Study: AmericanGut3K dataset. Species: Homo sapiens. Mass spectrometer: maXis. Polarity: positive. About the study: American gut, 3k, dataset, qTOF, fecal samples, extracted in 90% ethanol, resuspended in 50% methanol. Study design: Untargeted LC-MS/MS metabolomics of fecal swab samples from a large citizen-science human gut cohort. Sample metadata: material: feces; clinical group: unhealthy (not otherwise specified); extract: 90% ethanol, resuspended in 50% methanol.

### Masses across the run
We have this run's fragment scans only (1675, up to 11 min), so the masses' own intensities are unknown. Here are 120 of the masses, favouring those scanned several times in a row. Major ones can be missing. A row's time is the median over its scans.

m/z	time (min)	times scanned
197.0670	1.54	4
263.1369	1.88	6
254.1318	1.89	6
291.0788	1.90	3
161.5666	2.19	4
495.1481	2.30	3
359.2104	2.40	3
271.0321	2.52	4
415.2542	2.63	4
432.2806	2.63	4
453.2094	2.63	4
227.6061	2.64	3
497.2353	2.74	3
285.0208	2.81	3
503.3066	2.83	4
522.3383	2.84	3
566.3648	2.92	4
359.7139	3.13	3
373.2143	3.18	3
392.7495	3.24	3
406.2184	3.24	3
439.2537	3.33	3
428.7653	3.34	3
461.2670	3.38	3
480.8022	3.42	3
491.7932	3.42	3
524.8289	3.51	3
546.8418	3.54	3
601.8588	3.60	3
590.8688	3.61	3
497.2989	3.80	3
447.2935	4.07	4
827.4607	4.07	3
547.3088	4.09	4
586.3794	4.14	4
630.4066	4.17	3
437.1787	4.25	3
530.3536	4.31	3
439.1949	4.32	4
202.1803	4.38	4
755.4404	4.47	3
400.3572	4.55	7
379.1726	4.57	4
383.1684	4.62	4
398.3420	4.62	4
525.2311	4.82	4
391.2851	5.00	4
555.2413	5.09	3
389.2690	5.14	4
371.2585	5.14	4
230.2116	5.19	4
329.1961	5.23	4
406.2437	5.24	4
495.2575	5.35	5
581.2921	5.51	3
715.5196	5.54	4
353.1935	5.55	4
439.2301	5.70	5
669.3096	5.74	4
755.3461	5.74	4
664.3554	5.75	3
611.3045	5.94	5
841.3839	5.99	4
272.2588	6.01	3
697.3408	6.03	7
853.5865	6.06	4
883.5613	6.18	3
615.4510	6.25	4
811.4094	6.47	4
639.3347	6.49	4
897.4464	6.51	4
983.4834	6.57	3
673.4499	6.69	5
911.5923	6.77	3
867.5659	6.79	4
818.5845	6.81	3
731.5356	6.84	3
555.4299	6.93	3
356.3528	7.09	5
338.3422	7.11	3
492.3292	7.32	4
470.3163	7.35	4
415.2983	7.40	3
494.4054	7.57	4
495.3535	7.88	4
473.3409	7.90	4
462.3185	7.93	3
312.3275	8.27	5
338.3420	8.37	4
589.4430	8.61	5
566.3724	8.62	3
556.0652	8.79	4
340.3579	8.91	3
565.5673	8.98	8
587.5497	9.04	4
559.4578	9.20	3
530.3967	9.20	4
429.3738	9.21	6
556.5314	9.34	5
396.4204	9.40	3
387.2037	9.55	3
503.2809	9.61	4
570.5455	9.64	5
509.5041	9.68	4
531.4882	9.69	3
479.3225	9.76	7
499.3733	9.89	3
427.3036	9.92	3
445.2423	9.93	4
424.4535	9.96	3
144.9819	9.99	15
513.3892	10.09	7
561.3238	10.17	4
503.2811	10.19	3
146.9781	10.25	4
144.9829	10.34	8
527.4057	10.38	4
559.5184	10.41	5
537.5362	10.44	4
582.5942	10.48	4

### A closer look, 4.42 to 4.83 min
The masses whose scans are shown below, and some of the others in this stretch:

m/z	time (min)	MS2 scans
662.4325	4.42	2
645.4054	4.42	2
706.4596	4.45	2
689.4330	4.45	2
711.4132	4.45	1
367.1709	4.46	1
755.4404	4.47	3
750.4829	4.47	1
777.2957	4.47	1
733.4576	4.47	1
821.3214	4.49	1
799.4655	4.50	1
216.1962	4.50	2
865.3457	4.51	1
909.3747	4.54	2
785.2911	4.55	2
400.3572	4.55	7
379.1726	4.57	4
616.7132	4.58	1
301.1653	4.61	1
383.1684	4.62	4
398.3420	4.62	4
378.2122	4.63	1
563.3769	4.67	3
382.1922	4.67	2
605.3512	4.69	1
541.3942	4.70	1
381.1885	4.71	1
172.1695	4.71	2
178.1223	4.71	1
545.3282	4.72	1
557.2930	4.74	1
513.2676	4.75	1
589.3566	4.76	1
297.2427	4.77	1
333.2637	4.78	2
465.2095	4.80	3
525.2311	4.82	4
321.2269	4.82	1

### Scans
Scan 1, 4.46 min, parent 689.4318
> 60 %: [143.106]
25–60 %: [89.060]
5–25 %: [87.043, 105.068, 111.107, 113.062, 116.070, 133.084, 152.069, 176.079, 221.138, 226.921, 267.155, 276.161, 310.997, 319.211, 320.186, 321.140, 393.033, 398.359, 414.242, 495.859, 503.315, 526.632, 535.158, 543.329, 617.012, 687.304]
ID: Tentative composition C32H65O15+. This ion alone may not settle the call.

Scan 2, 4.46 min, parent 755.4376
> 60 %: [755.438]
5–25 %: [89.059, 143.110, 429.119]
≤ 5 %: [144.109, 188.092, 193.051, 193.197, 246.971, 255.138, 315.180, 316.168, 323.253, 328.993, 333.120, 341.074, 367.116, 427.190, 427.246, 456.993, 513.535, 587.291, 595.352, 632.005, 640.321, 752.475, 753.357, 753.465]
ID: Tentative composition C34H68NaO16+. This ion alone may not settle the call.

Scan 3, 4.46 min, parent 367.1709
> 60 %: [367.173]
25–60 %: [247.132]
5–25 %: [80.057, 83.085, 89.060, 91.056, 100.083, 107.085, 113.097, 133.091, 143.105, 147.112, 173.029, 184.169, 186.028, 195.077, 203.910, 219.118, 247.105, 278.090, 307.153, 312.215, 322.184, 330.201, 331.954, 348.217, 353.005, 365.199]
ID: Tentative composition C17H28NaO7+. This scan alone may not settle the call.

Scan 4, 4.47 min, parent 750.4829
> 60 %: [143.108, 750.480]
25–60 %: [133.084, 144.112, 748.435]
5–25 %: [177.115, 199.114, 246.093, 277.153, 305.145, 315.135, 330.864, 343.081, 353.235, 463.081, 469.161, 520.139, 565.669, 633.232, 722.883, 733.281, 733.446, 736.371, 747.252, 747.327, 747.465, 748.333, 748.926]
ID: Tentative composition C34H72NO16+. This scan alone may not settle the call.

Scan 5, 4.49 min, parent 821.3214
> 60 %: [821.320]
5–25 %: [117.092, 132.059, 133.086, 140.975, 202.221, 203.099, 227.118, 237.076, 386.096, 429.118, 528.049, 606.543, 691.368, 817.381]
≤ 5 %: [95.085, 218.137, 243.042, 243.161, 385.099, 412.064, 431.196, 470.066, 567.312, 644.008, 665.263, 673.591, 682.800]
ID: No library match. No confident formula. Small ions: 117.092 C6H13O2+, 95.085 C7H11+.

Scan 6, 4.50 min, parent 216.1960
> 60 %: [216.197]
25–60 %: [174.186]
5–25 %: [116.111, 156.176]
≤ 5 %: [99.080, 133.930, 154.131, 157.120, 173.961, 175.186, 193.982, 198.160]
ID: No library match. Ranked ion formulas (unconfirmed): C12H26NO2+ 0.29. Precursor loses C2H2O to 174.186. Small ions: 174.186 C10H24NO+.

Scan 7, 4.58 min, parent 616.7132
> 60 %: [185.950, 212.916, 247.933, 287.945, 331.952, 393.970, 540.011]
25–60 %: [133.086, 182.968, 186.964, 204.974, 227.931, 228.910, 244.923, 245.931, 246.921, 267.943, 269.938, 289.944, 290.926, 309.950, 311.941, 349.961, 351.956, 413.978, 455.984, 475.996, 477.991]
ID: Likely inorganic or metal-containing ion. This scan alone may not settle the call.

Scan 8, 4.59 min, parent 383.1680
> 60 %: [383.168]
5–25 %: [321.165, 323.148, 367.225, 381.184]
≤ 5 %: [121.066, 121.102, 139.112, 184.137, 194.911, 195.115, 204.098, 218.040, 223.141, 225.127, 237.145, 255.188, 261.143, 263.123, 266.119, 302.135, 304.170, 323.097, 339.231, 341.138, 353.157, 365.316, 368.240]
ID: Tentative composition C17H28NaO8+. This scan alone may not settle the call.

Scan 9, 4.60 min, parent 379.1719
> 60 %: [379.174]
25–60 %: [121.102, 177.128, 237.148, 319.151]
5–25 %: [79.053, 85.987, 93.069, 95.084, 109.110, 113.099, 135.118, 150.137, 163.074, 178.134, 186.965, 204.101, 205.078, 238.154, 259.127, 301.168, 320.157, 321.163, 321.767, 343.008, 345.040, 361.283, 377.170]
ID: Tentative composition C18H28NaO7+. This scan alone may not settle the call.

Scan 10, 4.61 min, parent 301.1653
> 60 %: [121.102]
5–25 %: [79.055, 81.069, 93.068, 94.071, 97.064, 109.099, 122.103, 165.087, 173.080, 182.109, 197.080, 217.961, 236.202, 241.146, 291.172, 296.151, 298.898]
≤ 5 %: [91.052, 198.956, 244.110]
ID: Fragments: 197.080 C10H13O4+, 173.080 C8H13O4+, 81.069 C6H9+, 79.055 C6H7+. Tentative composition C15H25O6+.

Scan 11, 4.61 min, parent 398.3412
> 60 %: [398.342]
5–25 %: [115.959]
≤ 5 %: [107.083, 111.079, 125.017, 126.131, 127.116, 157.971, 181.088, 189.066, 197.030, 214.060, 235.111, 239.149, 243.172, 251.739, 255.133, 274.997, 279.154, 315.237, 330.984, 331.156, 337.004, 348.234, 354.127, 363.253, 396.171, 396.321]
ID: Tentative composition C27H44NO+. This scan alone may not settle the call.

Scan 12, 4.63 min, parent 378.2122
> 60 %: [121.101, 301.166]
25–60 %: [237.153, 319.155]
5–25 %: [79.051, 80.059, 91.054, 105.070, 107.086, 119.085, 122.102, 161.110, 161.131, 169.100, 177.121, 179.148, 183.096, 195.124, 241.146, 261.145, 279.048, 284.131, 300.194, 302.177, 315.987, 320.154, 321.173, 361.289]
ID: Tentative composition C17H32NO8+.

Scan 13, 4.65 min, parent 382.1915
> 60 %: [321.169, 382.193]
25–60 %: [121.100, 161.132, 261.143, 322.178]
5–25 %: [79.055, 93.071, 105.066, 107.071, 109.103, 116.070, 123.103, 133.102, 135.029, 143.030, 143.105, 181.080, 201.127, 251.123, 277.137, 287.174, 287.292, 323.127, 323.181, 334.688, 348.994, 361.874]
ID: Tentative composition C22H25FN3O2+. This scan alone may not settle the call.

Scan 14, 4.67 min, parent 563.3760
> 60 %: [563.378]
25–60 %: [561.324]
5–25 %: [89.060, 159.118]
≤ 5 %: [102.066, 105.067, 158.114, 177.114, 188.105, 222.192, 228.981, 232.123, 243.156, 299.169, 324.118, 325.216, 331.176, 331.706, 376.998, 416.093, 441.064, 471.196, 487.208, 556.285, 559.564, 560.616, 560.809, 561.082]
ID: Composition C27H56NaO10+; not identified further. This ion alone may not settle the call.

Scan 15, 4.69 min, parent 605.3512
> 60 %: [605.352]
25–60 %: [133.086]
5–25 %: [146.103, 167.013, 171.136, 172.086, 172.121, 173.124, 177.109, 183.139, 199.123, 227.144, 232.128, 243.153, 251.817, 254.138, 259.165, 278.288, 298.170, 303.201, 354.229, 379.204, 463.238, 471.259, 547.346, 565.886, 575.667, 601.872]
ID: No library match. No confident formula. Small ions: 172.086 C10H10N3+.

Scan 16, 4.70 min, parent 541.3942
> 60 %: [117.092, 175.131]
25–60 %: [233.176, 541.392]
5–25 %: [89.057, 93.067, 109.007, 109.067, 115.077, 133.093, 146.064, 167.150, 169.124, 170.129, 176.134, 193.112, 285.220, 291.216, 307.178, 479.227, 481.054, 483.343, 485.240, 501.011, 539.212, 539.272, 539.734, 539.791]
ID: Composition C27H57O10+; not identified further. Some main peaks are unassigned, so the spectrum may be mixed.

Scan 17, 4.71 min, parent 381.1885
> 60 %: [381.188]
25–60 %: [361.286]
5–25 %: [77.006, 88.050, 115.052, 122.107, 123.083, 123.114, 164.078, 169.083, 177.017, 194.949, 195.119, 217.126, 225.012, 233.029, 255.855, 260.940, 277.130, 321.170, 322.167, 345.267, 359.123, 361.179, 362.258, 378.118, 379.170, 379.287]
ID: Tentative composition C18H30NaO7+. This scan alone may not settle the call.

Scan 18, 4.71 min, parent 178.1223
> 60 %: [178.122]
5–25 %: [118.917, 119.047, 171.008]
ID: Tentative composition C11H16NO+.

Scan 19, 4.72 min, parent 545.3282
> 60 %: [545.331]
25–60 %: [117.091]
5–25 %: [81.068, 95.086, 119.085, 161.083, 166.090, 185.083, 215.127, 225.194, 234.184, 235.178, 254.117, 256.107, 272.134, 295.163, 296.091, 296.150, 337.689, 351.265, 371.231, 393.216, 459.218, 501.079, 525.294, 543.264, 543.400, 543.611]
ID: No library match. No confident formula. Small ions: 119.085 C9H11+, 117.091 C6H13O2+, 95.086 C7H11+.

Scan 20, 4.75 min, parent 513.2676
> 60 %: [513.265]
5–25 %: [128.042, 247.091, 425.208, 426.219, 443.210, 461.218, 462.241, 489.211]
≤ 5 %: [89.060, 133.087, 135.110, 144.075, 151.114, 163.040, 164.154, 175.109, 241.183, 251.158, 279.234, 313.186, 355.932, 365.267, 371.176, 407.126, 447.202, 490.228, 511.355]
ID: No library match. No confident formula. Small ions: 89.060 C4H9O2+.

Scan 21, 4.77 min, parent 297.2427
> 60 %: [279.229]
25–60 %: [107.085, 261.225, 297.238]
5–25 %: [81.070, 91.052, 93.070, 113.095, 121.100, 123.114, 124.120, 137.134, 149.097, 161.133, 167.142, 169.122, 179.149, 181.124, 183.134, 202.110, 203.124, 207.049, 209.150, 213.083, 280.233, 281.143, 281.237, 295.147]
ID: Composition C18H33O3+; not identified further.

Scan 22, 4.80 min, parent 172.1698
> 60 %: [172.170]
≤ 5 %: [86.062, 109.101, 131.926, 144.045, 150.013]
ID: Composition C10H22NO+; not identified further.

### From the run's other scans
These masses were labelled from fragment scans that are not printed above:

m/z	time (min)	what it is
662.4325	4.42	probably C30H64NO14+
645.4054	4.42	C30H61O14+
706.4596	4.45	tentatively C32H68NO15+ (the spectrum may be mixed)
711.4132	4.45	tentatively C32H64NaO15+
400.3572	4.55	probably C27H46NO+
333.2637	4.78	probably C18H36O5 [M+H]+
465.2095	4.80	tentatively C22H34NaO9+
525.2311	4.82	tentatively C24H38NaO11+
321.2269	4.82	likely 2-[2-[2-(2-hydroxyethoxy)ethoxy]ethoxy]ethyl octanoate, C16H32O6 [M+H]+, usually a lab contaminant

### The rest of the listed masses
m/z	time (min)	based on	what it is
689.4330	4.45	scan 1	tentatively C32H65O15+
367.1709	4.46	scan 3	tentatively C17H28NaO7+
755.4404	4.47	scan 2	tentatively C34H68NaO16+
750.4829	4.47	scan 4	tentatively C34H72NO16+
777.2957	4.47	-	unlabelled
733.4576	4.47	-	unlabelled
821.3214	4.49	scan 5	unlabelled
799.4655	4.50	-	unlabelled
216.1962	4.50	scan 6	unlabelled
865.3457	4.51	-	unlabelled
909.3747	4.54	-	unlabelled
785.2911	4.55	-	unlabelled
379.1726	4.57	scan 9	tentatively C18H28NaO7+
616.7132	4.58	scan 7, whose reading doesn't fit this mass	unlabelled
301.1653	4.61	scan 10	tentatively C15H25O6+
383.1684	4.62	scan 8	tentatively C17H28NaO8+
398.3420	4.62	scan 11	tentatively C27H44NO+
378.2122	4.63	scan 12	tentatively C17H32NO8+
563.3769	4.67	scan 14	probably C27H56NaO10+
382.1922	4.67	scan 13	tentatively C22H25FN3O2+
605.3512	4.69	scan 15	unlabelled
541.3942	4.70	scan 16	probably C27H57O10+ (the spectrum may be mixed)
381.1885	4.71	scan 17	tentatively C18H30NaO7+
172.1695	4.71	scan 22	probably C10H22NO+
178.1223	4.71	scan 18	tentatively C11H16NO+
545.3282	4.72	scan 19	unlabelled
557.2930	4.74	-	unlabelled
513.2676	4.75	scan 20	unlabelled
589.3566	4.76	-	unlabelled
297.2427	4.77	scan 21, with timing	probably [M+H-2H2O]+ of the molecule that gives 333.2637 (C18H36O5)

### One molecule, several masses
- At 4.78 min, 2 masses probably come from one molecule, C18H36O5: 333.2637 [M+H]+ and 297.2427 [M+H-2H2O]+.